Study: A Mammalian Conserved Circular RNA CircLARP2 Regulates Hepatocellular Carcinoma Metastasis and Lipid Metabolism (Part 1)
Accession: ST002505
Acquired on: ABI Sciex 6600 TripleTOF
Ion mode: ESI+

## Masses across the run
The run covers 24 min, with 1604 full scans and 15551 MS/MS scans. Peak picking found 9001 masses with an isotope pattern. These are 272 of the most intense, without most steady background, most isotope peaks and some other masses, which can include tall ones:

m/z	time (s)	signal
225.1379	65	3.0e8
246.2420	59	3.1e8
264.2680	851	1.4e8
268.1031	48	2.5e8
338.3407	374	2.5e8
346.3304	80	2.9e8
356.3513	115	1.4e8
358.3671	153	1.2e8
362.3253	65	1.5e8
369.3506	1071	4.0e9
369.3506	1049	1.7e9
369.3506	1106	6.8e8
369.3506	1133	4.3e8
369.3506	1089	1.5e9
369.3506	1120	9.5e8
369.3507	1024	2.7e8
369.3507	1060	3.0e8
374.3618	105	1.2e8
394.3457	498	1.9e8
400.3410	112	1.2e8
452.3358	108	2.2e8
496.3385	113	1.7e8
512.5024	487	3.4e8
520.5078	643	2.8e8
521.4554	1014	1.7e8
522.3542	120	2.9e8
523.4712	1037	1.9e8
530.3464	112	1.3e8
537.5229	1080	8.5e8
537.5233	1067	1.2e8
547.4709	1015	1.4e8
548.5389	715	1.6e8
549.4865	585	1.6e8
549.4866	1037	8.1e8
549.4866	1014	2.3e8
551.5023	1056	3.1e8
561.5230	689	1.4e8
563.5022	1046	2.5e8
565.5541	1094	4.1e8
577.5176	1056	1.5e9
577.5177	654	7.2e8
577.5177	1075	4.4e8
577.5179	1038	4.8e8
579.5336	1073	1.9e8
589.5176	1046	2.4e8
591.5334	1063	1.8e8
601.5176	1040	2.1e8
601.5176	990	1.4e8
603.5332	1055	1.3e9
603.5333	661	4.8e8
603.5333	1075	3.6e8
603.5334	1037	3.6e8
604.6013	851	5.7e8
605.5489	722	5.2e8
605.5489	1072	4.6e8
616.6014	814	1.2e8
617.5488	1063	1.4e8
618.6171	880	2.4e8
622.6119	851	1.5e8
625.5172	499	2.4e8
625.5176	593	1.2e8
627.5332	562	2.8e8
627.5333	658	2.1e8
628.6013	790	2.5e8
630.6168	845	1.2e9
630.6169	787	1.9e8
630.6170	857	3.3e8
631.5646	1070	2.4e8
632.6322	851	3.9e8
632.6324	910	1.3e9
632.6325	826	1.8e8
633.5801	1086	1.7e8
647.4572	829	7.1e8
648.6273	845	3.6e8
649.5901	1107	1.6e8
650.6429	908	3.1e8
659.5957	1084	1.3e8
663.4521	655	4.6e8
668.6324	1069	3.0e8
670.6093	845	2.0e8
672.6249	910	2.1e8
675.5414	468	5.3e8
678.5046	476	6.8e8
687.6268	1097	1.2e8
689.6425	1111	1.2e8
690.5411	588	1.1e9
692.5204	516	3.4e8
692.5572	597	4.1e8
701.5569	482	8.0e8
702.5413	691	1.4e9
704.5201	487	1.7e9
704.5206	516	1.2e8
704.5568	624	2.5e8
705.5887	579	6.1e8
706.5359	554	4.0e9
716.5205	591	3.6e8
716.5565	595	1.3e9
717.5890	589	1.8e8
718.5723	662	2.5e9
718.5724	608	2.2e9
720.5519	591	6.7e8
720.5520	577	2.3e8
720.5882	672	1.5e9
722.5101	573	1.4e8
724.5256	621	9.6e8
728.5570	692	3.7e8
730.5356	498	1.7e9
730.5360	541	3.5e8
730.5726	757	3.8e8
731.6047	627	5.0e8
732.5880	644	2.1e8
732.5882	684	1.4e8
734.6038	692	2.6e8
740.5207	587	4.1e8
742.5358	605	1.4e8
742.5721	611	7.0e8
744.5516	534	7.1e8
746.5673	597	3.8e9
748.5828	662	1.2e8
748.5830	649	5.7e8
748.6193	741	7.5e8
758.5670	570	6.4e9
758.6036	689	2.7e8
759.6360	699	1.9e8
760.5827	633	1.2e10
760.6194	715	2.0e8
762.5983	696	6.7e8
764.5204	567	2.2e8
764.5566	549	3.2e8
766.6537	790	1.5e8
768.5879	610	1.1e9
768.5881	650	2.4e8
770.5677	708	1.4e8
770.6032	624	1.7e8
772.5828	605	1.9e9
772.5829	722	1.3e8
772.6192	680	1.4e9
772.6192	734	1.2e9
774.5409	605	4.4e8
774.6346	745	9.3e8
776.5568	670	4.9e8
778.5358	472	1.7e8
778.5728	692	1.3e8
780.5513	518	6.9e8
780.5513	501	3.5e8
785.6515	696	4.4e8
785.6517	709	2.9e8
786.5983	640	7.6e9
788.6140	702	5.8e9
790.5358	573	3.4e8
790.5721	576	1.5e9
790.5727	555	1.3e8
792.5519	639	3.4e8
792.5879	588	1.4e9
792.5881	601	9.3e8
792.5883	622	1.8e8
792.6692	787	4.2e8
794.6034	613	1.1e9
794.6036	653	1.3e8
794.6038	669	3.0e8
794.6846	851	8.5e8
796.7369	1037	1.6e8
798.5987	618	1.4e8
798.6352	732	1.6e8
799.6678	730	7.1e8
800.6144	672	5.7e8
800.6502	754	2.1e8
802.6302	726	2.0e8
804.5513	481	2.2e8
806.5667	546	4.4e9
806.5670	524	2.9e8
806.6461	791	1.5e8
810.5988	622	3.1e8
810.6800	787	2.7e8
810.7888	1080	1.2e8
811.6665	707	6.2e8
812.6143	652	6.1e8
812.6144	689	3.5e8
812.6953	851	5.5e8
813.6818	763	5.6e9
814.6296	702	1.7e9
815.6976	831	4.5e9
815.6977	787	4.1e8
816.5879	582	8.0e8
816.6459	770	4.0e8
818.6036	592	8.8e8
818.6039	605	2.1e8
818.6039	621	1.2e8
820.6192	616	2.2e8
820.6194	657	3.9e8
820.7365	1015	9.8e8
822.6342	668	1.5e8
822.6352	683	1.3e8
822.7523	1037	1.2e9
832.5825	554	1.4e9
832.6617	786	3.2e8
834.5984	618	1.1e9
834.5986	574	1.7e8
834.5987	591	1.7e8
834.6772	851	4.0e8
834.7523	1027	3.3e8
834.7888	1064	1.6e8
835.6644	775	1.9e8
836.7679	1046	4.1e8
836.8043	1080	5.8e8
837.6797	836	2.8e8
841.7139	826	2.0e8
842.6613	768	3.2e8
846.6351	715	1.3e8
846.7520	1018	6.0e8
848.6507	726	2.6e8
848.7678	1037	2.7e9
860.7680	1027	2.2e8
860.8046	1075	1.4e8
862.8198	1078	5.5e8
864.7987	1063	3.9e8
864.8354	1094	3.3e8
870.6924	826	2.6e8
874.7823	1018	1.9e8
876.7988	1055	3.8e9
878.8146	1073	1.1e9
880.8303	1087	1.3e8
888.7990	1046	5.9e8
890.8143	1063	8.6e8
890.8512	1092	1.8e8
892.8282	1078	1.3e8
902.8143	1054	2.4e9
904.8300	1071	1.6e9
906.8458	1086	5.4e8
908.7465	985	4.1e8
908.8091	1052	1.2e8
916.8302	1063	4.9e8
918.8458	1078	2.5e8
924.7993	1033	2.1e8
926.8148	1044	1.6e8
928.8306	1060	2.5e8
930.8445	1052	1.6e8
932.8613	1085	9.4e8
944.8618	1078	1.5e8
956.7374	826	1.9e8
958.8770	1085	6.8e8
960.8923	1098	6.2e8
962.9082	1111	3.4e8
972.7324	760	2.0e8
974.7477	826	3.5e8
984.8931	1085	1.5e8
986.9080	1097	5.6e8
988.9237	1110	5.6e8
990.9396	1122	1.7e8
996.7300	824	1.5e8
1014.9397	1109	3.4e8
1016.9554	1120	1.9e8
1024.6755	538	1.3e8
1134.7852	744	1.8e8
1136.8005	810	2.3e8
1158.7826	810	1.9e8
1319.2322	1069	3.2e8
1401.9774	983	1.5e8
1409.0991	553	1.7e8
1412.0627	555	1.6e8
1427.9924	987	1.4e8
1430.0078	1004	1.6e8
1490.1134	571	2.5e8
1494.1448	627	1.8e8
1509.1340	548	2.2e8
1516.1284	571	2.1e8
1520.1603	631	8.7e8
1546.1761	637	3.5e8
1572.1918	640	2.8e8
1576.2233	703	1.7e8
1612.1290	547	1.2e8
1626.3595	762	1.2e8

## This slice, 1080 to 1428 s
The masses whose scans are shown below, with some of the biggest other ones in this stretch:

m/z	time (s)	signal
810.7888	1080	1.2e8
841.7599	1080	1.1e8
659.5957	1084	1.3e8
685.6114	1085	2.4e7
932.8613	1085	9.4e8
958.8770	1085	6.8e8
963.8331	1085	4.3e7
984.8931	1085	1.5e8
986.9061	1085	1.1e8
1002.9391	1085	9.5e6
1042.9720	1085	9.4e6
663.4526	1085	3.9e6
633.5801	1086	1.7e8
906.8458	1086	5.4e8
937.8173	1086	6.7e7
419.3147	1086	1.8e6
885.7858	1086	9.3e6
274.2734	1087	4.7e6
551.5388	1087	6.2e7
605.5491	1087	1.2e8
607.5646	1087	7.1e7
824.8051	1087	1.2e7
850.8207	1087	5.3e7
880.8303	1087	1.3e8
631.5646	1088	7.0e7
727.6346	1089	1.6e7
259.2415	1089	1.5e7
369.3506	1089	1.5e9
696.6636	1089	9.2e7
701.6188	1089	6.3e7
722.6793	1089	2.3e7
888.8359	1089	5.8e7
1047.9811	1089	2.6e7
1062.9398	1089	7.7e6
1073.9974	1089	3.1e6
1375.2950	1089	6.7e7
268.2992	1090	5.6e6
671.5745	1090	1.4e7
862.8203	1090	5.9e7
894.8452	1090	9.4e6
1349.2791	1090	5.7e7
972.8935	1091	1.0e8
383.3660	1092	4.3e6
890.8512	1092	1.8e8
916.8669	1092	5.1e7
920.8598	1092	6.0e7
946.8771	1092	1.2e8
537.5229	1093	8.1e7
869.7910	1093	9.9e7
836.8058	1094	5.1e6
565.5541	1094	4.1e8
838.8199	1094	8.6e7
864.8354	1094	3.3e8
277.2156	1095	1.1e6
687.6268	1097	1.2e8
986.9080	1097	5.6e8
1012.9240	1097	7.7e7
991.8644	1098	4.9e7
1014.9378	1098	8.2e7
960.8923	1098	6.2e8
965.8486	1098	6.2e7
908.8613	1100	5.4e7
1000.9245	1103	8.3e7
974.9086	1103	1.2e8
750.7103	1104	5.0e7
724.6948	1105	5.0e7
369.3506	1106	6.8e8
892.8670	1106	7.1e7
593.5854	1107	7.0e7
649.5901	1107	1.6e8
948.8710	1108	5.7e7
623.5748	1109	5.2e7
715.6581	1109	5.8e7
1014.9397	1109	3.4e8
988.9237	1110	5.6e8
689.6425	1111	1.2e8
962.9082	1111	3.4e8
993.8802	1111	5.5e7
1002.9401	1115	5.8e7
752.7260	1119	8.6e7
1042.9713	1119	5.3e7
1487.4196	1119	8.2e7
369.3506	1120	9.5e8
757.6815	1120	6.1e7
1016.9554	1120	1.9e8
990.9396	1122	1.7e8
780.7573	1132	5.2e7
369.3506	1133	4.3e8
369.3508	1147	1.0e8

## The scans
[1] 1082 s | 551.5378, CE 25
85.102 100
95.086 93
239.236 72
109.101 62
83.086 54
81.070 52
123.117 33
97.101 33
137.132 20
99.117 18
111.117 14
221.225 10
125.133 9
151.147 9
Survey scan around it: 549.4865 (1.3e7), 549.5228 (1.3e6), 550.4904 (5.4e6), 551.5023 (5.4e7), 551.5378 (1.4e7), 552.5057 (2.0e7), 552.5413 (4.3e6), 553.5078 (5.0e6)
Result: Ion formula C36H71O3+; adduct and structure open.
Fragment ions: m/z 81.070 C6H9+; m/z 83.086 C6H11+; m/z 85.102 C6H13+; m/z 95.086 C7H11+; m/z 97.101 C7H13+; m/z 99.117 C7H15+; m/z 109.101 C8H13+; m/z 111.117 C8H15+; m/z 123.117 C9H15+; m/z 125.133 C9H17+; m/z 137.132 C10H17+; m/z 151.147 C11H19+; m/z 239.236 C16H31O+

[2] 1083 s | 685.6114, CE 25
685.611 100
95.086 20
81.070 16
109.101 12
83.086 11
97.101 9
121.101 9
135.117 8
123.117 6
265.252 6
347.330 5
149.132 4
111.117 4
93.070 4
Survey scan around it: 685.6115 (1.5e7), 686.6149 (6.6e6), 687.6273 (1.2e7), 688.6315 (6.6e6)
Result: Ion formula C45H81O4+; adduct and structure open.
Fragment ions: m/z 81.070 C6H9+; m/z 83.086 C6H11+; m/z 93.070 C7H9+; m/z 95.086 C7H11+; m/z 97.101 C7H13+; m/z 109.101 C8H13+; m/z 111.117 C8H15+; m/z 121.101 C9H13+; m/z 123.117 C9H15+; m/z 135.117 C10H15+; m/z 149.132 C11H17+; m/z 265.252 C18H33O+; m/z 347.330 C24H43O+; m/z 685.611 C45H81O4+ (precursor)

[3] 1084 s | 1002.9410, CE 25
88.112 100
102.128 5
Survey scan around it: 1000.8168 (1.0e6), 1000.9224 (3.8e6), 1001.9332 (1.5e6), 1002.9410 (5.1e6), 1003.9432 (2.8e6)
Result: Tentative composition C64H124NO6+. This spectrum alone may not be enough to confirm it.

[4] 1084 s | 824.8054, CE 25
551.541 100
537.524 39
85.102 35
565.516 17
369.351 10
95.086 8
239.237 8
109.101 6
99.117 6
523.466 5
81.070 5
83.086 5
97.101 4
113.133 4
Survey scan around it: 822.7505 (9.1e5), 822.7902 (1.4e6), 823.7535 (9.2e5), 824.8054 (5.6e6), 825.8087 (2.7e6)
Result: C52H106NO5+; most likely C52H102O5 as [M+NH4]+. No structure assigned. Class: Glycerolipids.
Fragment ions: m/z 81.070 C6H9+; m/z 83.086 C6H11+; m/z 85.102 C6H13+; m/z 95.086 C7H11+; m/z 97.101 C7H13+; m/z 99.117 C7H15+; m/z 109.101 C8H13+; m/z 113.133 C8H17+; m/z 239.237 C16H31O+; m/z 369.351 C27H45+; m/z 537.524 C35H69O3+; m/z 551.541 C36H71O3+

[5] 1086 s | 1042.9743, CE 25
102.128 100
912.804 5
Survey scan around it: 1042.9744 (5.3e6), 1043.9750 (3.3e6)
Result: Ion formula C67H128NO6+; adduct and structure open. Class: Glycerolipids.

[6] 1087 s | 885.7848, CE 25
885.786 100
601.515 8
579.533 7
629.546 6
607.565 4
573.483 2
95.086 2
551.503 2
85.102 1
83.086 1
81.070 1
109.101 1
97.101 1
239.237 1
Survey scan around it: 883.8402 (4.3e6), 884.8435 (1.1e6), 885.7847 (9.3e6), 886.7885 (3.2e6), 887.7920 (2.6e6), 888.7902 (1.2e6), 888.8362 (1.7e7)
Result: Ion formula C55H106NaO6+; adduct and structure open. Class: Glycerolipids.
Fragment ions: m/z 81.070 C6H9+; m/z 83.086 C6H11+; m/z 85.102 C6H13+; m/z 95.086 C7H11+; m/z 97.101 C7H13+; m/z 109.101 C8H13+; m/z 239.237 C16H31O+; m/z 579.533 C35H72NaO4+; m/z 885.786 C55H106NaO6+ (precursor)

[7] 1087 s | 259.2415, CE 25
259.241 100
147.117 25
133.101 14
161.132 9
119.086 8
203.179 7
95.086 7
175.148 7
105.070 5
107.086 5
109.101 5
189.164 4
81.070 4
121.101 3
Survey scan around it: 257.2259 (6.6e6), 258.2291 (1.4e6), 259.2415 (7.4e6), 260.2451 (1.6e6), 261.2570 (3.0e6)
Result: Ion formula C19H31+; adduct and structure open.
Fragment ions: m/z 81.070 C6H9+; m/z 95.086 C7H11+; m/z 105.070 C8H9+; m/z 107.086 C8H11+; m/z 109.101 C8H13+; m/z 119.086 C9H11+; m/z 121.101 C9H13+; m/z 133.101 C10H13+; m/z 147.117 C11H15+; m/z 161.132 C12H17+ (C7H14 lost); m/z 175.148 C13H19+ (C6H12 lost); m/z 189.164 C14H21+ (C5H10 lost); m/z 203.179 C15H23+ (C4H8 lost); m/z 259.241 C19H31+ (precursor)

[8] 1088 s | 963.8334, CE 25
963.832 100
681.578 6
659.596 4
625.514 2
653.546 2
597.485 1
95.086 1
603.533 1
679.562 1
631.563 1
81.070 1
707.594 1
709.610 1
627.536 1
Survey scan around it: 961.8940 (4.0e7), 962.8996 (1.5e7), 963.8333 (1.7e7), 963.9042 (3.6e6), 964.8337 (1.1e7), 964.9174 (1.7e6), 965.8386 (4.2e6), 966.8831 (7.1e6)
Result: Tentative composition C61H112NaO6+.
Fragment ions: m/z 81.070 C6H9+; m/z 95.086 C7H11+; m/z 597.485 C37H66NaO4+; m/z 603.533 C37H72NaO4+; m/z 627.536 C41H71O4+; m/z 631.563 C39H76NaO4+; m/z 679.562 C43H76NaO4+; m/z 681.578 C43H78NaO4+; m/z 707.594 C45H80NaO4+; m/z 709.610 C45H82NaO4+; m/z 963.832 C61H112NaO6+ (precursor)

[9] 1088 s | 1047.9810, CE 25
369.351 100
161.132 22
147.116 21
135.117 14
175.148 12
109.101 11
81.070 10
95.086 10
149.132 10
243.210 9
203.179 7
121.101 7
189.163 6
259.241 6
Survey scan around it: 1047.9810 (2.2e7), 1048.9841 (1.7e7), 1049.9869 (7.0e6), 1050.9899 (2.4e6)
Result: Low-mass fragments fit 161.132 C12H17+, 149.132 C11H17+, 147.116 C11H15+, 135.117 C10H15+, 121.101 C9H13+, 109.101 C8H13+, 95.086 C7H11+, 81.070 C6H9+.

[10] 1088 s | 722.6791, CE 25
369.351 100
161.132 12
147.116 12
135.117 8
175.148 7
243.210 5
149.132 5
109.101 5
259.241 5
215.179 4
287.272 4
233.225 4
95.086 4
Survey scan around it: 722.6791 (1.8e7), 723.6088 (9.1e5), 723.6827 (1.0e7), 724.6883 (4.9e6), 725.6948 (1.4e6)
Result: Fragments are those of a cholesteryl ester. Mass fits CE 22:2, C49H84O2, as [M+NH4]+. The chain is known only by its carbons and double bonds.
Fragment ions: m/z 95.086 C7H11+; m/z 109.101 C8H13+; m/z 135.117 C10H15+; m/z 147.116 C11H15+; m/z 149.132 C11H17+; m/z 161.132 C12H17+; m/z 175.148 C13H19+; m/z 215.179 C16H23+; m/z 243.210 C18H27+; m/z 259.241 C19H31+; m/z 369.351 C27H45+

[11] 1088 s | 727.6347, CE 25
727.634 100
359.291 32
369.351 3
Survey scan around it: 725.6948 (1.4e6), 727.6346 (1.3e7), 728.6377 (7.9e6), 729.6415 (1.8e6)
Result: Elutes with scan 10, and the two masses fit one molecule, C49H84O2, as [M+NH4]+ there and [M+Na]+ here. The ion is then C49H84NaO2+.

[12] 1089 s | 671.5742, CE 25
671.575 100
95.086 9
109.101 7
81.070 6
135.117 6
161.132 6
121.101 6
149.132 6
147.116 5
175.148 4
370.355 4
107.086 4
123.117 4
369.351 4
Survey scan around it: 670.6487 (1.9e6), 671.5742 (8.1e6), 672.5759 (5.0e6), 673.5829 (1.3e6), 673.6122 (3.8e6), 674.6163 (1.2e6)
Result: Low-mass fragments fit 161.132 C12H17+, 149.132 C11H17+, 147.116 C11H15+, 135.117 C10H15+, 123.117 C9H15+, 121.101 C9H13+, 109.101 C8H13+, 107.086 C8H11+, 95.086 C7H11+, 81.070 C6H9+. Candidate ion formulas, none certain: C45H76NaO2+ 0.15.

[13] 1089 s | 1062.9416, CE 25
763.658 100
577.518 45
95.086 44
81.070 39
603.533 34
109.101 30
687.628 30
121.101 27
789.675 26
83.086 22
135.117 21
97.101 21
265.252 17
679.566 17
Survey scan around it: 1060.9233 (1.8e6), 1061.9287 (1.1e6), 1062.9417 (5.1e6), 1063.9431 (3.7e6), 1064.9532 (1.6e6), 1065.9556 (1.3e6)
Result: C69H124NO6+; most likely C69H120O6 as [M+NH4]+. No structure assigned. Class: Glycerolipids.
Fragment ions: m/z 81.070 C6H9+; m/z 83.086 C6H11+; m/z 95.086 C7H11+; m/z 97.101 C7H13+; m/z 109.101 C8H13+; m/z 121.101 C9H13+; m/z 135.117 C10H15+; m/z 265.252 C18H33O+; m/z 679.566 C45H75O4+; m/z 687.628 C45H83O4+; m/z 763.658 C51H87O4+; m/z 789.675 C53H89O4+

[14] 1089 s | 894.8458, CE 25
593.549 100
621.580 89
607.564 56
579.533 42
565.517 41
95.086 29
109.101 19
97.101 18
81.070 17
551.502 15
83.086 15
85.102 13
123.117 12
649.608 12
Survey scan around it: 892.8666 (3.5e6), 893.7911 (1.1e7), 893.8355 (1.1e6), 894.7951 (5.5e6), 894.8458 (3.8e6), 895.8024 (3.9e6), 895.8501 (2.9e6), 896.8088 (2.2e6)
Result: Tentative composition C56H112NO6+.
Fragment ions: m/z 81.070 C6H9+; m/z 83.086 C6H11+; m/z 85.102 C6H13+; m/z 95.086 C7H11+; m/z 97.101 C7H13+; m/z 109.101 C8H13+; m/z 123.117 C9H15+; m/z 551.502 C35H67O4+; m/z 593.549 C38H73O4+

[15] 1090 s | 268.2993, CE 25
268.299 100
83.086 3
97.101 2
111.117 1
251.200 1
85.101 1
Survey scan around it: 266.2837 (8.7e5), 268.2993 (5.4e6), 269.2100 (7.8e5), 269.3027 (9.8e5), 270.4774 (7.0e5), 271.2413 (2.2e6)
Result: Ion formula C18H38N+; adduct and structure open.
Fragment ions: m/z 83.086 C6H11+; m/z 85.101 C6H13+; m/z 97.101 C7H13+; m/z 111.117 C8H15+; m/z 268.299 C18H38N+ (precursor)

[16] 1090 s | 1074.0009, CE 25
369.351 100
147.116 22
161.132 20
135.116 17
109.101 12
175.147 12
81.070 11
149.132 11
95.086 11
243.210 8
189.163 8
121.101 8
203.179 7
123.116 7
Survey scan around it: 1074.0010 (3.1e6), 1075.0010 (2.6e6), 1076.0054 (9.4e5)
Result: Low-mass fragments fit 149.132 C11H17+, 147.116 C11H15+, 135.116 C10H15+, 123.116 C9H15+, 121.101 C9H13+, 109.101 C8H13+, 95.086 C7H11+, 81.070 C6H9+.

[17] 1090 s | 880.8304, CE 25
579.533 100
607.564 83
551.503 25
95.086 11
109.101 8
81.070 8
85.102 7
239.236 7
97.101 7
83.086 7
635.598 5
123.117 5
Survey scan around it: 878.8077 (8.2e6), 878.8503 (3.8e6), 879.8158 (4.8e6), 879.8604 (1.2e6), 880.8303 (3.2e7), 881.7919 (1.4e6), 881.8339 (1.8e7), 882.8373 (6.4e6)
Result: triacylglycerol; TG 52:0; C55H106O6; [M+NH4]+.
Fragment ions: m/z 81.070 C6H9+; m/z 83.086 C6H11+; m/z 85.102 C6H13+; m/z 95.086 C7H11+; m/z 97.101 C7H13+; m/z 109.101 C8H13+; m/z 123.117 C9H15+; m/z 551.503 C35H67O4+; m/z 579.533 C37H71O4+; m/z 635.598 C41H79O4+

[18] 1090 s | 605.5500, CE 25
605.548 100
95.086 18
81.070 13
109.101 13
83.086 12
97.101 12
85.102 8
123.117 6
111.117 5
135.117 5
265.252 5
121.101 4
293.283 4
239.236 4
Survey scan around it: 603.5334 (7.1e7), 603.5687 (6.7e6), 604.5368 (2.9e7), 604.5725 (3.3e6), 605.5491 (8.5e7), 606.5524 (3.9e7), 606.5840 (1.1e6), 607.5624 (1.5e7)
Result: Ion formula C39H73O4+; adduct and structure open. Class: Glycerolipids.
Fragment ions: m/z 81.070 C6H9+; m/z 83.086 C6H11+; m/z 85.102 C6H13+; m/z 95.086 C7H11+; m/z 97.101 C7H13+; m/z 109.101 C8H13+; m/z 111.117 C8H15+; m/z 121.101 C9H13+; m/z 123.117 C9H15+; m/z 135.117 C10H15+; m/z 239.236 C16H31O+; m/z 265.252 C18H33O+; m/z 605.548 C39H73O4+ (precursor)

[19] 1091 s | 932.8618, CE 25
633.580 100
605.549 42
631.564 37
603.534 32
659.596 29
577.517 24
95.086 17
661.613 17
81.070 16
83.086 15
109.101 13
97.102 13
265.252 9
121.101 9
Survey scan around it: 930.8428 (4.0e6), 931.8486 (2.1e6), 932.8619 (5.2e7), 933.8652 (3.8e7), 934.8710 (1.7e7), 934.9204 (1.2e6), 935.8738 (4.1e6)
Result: [M+NH4]+ of TG 56:2, C59H110O6 (rule-based lipid annotation). Sum composition; the individual chains are not resolved.
Fragment ions: m/z 81.070 C6H9+; m/z 83.086 C6H11+; m/z 95.086 C7H11+; m/z 97.102 C7H13+; m/z 109.101 C8H13+; m/z 121.101 C9H13+; m/z 265.252 C18H33O+; m/z 603.534 C39H71O4+; m/z 633.580 C41H77O4+; m/z 659.596 C43H79O4+; m/z 661.613 C43H81O4+

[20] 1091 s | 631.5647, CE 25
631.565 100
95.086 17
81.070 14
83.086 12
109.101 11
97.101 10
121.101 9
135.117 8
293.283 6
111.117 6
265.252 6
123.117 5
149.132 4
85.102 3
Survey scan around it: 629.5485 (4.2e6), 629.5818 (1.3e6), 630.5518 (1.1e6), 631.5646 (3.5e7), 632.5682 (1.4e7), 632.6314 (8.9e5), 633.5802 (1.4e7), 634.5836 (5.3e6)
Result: Ion formula C41H75O4+; adduct and structure open. Class: Glycerolipids.
Fragment ions: m/z 81.070 C6H9+; m/z 83.086 C6H11+; m/z 85.102 C6H13+; m/z 95.086 C7H11+; m/z 97.101 C7H13+; m/z 109.101 C8H13+; m/z 111.117 C8H15+; m/z 121.101 C9H13+; m/z 123.117 C9H15+; m/z 135.117 C10H15+; m/z 149.132 C11H17+; m/z 265.252 C18H33O+; m/z 293.283 C20H37O+; m/z 631.565 C41H75O4+ (precursor)

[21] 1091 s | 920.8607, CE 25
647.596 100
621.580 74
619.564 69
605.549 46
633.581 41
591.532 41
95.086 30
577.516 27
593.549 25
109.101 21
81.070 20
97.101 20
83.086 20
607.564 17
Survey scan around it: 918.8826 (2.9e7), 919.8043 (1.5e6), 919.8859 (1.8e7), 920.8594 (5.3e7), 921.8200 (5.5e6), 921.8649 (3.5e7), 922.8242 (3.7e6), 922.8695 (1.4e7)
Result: [M+NH4]+ of TG 55:1, C58H110O6 (rule-based lipid annotation).
Fragment ions: m/z 81.070 C6H9+; m/z 83.086 C6H11+; m/z 95.086 C7H11+; m/z 97.101 C7H13+; m/z 109.101 C8H13+; m/z 605.549 C39H73O4+; m/z 621.580 C40H77O4+; m/z 633.581 C41H77O4+; m/z 647.596 C42H79O4+

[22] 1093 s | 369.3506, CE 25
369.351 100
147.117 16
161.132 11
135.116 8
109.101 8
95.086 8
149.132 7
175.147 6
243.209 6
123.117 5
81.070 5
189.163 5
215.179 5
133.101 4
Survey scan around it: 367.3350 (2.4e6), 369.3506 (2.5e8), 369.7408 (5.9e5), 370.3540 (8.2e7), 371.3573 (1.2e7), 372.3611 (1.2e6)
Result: Ion formula C27H45+; adduct and structure open. Class: Steroids and steroid derivatives. Possibly formed in the source.
Fragment ions: m/z 81.070 C6H9+; m/z 95.086 C7H11+; m/z 109.101 C8H13+; m/z 123.117 C9H15+; m/z 133.101 C10H13+; m/z 135.116 C10H15+; m/z 147.117 C11H15+; m/z 149.132 C11H17+; m/z 161.132 C12H17+; m/z 175.147 C13H19+; m/z 215.179 C16H23+; m/z 369.351 C27H45+ (precursor)

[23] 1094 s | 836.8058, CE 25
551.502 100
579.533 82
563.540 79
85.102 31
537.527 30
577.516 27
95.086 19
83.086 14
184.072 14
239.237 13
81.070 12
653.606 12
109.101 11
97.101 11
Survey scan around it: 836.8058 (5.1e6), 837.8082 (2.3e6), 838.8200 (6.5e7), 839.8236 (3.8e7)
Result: Ion formula C53H106NO5+; adduct and structure open. Class: Glycerolipids.
Fragment ions: m/z 81.070 C6H9+; m/z 83.086 C6H11+; m/z 85.102 C6H13+; m/z 95.086 C7H11+; m/z 97.101 C7H13+; m/z 109.101 C8H13+; m/z 239.237 C16H31O+; m/z 551.502 C35H67O4+; m/z 563.540 C37H71O3+; m/z 579.533 C37H71O4+; m/z 653.606 C41H81O5+

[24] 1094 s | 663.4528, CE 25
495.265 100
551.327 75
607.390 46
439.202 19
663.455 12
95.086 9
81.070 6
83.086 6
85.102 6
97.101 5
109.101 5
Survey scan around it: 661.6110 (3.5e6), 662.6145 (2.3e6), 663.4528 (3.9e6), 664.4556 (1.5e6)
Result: C42H63O4P, seen as [M+H]+. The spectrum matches Tris(2,4-di-tert-butylphenyl)phosphate, CC(C)(C)c1cc(C(C)(C)C)ccc1OP(=O)(Oc1ccc(C(C)(C)C)cc1C(C)(C)C)Oc1ccc(C(C)(C)C)cc1C(C)(C)C (MSI level 2).
Fragment ions: m/z 439.202 C26H32O4P+; m/z 495.265 C30H40O4P+; m/z 551.327 C34H48O4P+; m/z 607.390 C38H56O4P+ (C4H8 lost); m/z 663.455 C42H64O4P+ (precursor)

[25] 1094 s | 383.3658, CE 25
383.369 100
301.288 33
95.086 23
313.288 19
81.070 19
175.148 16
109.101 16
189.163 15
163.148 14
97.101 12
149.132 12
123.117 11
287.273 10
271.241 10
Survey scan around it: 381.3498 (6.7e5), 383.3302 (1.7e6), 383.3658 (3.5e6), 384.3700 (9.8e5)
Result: Ion formula C28H47+; adduct and structure open. Class: Steroids and steroid derivatives.
Fragment ions: m/z 81.070 C6H9+; m/z 95.086 C7H11+; m/z 97.101 C7H13+; m/z 109.101 C8H13+; m/z 123.117 C9H15+; m/z 149.132 C11H17+; m/z 163.148 C12H19+; m/z 175.148 C13H19+; m/z 189.163 C14H21+; m/z 287.273 C21H35+ (C7H12 lost); m/z 301.288 C22H37+ (C6H10 lost); m/z 383.369 C28H47+ (precursor)

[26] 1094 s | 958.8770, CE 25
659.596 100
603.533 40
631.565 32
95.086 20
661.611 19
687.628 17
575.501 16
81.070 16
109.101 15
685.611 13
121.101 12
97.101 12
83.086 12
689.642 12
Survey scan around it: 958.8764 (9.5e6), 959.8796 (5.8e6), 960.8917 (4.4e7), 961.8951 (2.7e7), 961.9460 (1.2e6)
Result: Lipid: TG 58:3 (C61H112O6, [M+NH4]+).
Fragment ions: m/z 81.070 C6H9+; m/z 83.086 C6H11+; m/z 95.086 C7H11+; m/z 97.101 C7H13+; m/z 109.101 C8H13+; m/z 121.101 C9H13+; m/z 603.533 C39H71O4+; m/z 631.565 C41H75O4+; m/z 659.596 C43H79O4+; m/z 661.611 C43H81O4+; m/z 687.628 C45H83O4+

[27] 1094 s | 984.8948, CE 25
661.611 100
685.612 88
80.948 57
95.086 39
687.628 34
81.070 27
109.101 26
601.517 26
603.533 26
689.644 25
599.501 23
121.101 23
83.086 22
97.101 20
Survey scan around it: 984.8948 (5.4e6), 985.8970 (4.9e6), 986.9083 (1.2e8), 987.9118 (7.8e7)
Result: triacylglycerol; TG 60:4; C63H114O6; [M+NH4]+. Only the total of carbons and double bonds is known.
Fragment ions: m/z 81.070 C6H9+; m/z 83.086 C6H11+; m/z 95.086 C7H11+; m/z 97.101 C7H13+; m/z 109.101 C8H13+; m/z 121.101 C9H13+; m/z 685.612 C45H81O4+; m/z 687.628 C45H83O4+; m/z 689.644 C45H85O4+

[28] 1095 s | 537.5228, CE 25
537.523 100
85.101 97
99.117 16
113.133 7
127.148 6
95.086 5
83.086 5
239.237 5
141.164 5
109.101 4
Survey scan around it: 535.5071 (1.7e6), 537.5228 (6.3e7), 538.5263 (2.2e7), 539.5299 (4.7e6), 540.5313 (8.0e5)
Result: Formula only (level 4): ion C35H69O3+; adduct uncertain.
Fragment ions: m/z 83.086 C6H11+; m/z 85.101 C6H13+; m/z 95.086 C7H11+; m/z 99.117 C7H15+; m/z 109.101 C8H13+; m/z 113.133 C8H17+; m/z 127.148 C9H19+; m/z 141.164 C10H21+; m/z 239.237 C16H31O+; m/z 537.523 C35H69O3+ (precursor)

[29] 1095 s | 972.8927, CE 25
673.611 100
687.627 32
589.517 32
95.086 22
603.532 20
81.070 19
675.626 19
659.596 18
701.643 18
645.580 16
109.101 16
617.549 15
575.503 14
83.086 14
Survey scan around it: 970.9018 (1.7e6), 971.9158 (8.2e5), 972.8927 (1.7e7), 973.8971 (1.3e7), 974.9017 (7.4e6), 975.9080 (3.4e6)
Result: Level 3: TG 59:3 | C62H114O6 | [M+NH4]+. Sum composition; the individual chains are not resolved.
Fragment ions: m/z 81.070 C6H9+; m/z 83.086 C6H11+; m/z 95.086 C7H11+; m/z 109.101 C8H13+; m/z 575.503 C37H67O4+; m/z 617.549 C40H73O4+; m/z 645.580 C42H77O4+; m/z 659.596 C43H79O4+; m/z 687.627 C45H83O4+; m/z 701.643 C46H85O4+

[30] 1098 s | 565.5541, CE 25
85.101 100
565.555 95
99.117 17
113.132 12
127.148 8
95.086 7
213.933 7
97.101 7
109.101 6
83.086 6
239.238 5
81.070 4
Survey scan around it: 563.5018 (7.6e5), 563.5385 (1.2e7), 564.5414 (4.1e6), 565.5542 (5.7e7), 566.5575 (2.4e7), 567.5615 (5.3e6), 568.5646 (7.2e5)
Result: Level 4: C37H73O3+.
Fragment ions: m/z 81.070 C6H9+; m/z 83.086 C6H11+; m/z 85.101 C6H13+; m/z 95.086 C7H11+; m/z 97.101 C7H13+; m/z 99.117 C7H15+; m/z 109.101 C8H13+; m/z 113.132 C8H17+; m/z 127.148 C9H19+; m/z 239.238 C16H31O+; m/z 565.555 C37H73O3+ (precursor)

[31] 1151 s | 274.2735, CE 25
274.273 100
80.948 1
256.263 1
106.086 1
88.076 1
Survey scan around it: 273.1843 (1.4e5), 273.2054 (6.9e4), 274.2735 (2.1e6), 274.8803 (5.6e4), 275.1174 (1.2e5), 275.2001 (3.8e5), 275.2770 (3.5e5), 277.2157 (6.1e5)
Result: Ion formula C16H36NO2+; adduct and structure open.
Fragment ions: m/z 88.076 C4H10NO+; m/z 106.086 C4H12NO2+; m/z 256.263 C16H34NO+ (H2O lost); m/z 274.273 C16H36NO2+ (precursor)

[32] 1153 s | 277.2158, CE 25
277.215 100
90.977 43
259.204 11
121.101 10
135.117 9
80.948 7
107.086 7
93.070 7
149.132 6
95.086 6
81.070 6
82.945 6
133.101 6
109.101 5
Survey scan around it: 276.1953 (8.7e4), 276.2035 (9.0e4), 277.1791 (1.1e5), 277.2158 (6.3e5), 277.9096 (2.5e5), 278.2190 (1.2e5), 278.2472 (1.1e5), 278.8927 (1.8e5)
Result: Ion formula C18H29O2+; adduct and structure open. Class: Fatty Acyls.
Fragment ions: m/z 81.070 C6H9+; m/z 93.070 C7H9+; m/z 95.086 C7H11+; m/z 107.086 C8H11+; m/z 109.101 C8H13+; m/z 121.101 C9H13+; m/z 133.101 C10H13+; m/z 135.117 C10H15+; m/z 149.132 C11H17+; m/z 277.215 C18H29O2+ (precursor)

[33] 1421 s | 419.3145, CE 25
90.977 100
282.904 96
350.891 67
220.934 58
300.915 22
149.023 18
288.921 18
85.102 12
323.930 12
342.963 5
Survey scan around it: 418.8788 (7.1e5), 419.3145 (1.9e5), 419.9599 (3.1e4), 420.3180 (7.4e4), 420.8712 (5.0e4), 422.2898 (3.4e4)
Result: Ion formula C26H43O4+; adduct and structure open. Much of the strong signal is not assigned to this ion. The spectrum may be mixed.

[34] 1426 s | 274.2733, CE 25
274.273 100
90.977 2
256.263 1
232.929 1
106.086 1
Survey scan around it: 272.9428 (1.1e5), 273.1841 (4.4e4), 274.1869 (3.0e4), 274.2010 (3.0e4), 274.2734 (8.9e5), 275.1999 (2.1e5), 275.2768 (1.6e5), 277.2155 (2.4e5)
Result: Ion formula C16H36NO2+; adduct and structure open.

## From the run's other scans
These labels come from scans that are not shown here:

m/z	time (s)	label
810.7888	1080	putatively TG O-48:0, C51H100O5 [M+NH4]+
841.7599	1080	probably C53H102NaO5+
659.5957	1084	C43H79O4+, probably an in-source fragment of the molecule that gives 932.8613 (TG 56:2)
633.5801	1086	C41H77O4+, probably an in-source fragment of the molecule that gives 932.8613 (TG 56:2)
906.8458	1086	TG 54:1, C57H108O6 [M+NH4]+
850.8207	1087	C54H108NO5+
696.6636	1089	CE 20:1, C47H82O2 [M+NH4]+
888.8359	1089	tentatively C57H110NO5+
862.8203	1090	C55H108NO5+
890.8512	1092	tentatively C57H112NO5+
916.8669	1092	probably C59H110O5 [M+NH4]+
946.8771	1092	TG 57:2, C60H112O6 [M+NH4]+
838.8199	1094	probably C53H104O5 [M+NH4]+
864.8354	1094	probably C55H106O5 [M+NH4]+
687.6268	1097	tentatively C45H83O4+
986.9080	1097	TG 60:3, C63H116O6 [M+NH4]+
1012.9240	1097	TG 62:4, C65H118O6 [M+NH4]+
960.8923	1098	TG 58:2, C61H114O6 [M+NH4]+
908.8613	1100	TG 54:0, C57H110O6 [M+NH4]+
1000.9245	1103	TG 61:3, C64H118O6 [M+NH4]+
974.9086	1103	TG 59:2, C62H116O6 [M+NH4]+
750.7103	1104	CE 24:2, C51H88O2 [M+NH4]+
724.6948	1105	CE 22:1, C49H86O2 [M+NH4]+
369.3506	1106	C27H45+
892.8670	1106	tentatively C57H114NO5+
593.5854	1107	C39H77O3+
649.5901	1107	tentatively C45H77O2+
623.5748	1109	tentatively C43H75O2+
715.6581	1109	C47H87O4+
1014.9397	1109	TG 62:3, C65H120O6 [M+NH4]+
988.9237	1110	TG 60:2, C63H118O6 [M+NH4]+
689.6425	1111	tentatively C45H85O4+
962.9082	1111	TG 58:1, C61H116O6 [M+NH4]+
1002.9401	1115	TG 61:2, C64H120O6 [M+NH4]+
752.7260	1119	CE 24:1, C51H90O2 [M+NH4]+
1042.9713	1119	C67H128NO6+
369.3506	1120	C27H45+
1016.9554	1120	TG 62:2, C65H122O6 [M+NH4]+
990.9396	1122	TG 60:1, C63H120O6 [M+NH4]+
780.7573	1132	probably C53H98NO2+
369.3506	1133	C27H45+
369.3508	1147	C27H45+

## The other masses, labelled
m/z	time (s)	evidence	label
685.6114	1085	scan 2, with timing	C45H81O4+, probably an in-source fragment of the molecule that gives 984.8931 (TG 60:4)
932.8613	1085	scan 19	TG 56:2, C59H110O6 [M+NH4]+
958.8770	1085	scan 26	TG 58:3, C61H112O6 [M+NH4]+
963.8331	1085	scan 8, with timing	probably [M+Na]+ of the molecule that gives 958.8770 (TG 58:3)
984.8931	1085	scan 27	TG 60:4, C63H114O6 [M+NH4]+
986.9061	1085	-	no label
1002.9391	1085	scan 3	tentatively C64H124NO6+
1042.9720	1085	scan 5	C67H128NO6+
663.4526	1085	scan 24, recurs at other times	putatively Tris(2,4-di-tert-butylphenyl)phosphate, C42H63O4P [M+H]+, usually a lab contaminant (perhaps background, or a peak's tail)
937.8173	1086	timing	probably [M+Na]+ of the molecule that gives 932.8613 (TG 56:2)
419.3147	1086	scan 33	probably C26H43O4+ (the spectrum may be mixed)
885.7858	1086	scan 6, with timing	probably [M+Na]+ of the molecule that gives 880.8303 (TG 52:0)
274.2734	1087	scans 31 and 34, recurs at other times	C16H36NO2+ (perhaps background, or a peak's tail)
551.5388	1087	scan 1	C36H71O3+
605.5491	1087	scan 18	C39H73O4+
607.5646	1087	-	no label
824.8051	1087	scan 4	probably C52H102O5 [M+NH4]+
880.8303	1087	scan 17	TG 52:0, C55H106O6 [M+NH4]+
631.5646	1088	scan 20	C41H75O4+
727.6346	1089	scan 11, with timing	probably [M+Na]+ of the molecule that gives 722.6793 (CE 22:2)
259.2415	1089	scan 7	C19H31+
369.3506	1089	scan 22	C27H45+
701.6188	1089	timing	probably [M+Na]+ of the molecule that gives 696.6636 (CE 20:1)
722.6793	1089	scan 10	CE 22:2, C49H84O2 [M+NH4]+
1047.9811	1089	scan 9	no label
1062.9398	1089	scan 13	probably C69H120O6 [M+NH4]+
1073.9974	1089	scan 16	no label
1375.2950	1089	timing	probably [2M+NH4]+ of the molecule that gives 696.6636 (CE 20:1)
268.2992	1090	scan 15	C18H38N+
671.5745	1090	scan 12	no label
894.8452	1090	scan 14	tentatively C56H112NO6+
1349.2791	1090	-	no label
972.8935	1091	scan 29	TG 59:3, C62H114O6 [M+NH4]+
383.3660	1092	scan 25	C28H47+
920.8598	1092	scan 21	TG 55:1, C58H110O6 [M+NH4]+
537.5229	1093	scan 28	C35H69O3+
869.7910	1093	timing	probably [M+Na]+ of the molecule that gives 864.8354 (C55H106O5)
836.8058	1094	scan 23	C53H106NO5+
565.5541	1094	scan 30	C37H73O3+
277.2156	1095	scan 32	C18H29O2+
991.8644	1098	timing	probably [M+Na]+ of the molecule that gives 986.9080 (TG 60:3)
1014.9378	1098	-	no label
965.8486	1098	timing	probably [M+Na]+ of the molecule that gives 960.8923 (TG 58:2)
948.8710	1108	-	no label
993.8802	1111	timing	probably [M+Na]+ of the molecule that gives 988.9237 (TG 60:2)
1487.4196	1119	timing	probably [2M+NH4]+ of the molecule that gives 752.7260 (CE 24:1)
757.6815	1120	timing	probably [M+Na]+ of the molecule that gives 752.7260 (CE 24:1)

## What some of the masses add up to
- At 1085 s, 4 masses probably come from one molecule, TG 56:2 (C59H110O6): 932.8613 [M+NH4]+, 937.8173 [M+Na]+, 633.5801 fragment and 659.5957 fragment.
- At 1085 s, 2 masses probably come from one molecule, TG 58:3 (C61H112O6): 958.8770 [M+NH4]+ and 963.8331 [M+Na]+.
- At 1085 s, 2 masses probably come from one molecule, TG 60:4 (C63H114O6): 984.8931 [M+NH4]+ and 685.6114 fragment.
- At 1087 s, 2 masses probably come from one molecule, TG 52:0 (C55H106O6): 880.8303 [M+NH4]+ and 885.7858 [M+Na]+.
- At 1089 s, 2 masses probably come from one molecule, CE 22:2 (C49H84O2): 722.6793 [M+NH4]+ and 727.6346 [M+Na]+.
- At 1089 s, 3 masses probably come from one molecule, CE 20:1 (C47H82O2): 696.6636 [M+NH4]+, 701.6188 [M+Na]+ and 1375.2950 [2M+NH4]+.
- At 1094 s, 2 masses probably come from one molecule, C55H106O5: 864.8354 [M+NH4]+ and 869.7910 [M+Na]+.
- At 1097 s, 2 masses probably come from one molecule, TG 60:3 (C63H116O6): 986.9080 [M+NH4]+ and 991.8644 [M+Na]+.
- At 1098 s, 2 masses probably come from one molecule, TG 58:2 (C61H114O6): 960.8923 [M+NH4]+ and 965.8486 [M+Na]+.
- At 1110 s, 2 masses probably come from one molecule, TG 60:2 (C63H118O6): 988.9237 [M+NH4]+ and 993.8802 [M+Na]+.
- At 1119 s, 3 masses probably come from one molecule, CE 24:1 (C51H90O2): 752.7260 [M+NH4]+, 757.6815 [M+Na]+ and 1487.4196 [2M+NH4]+.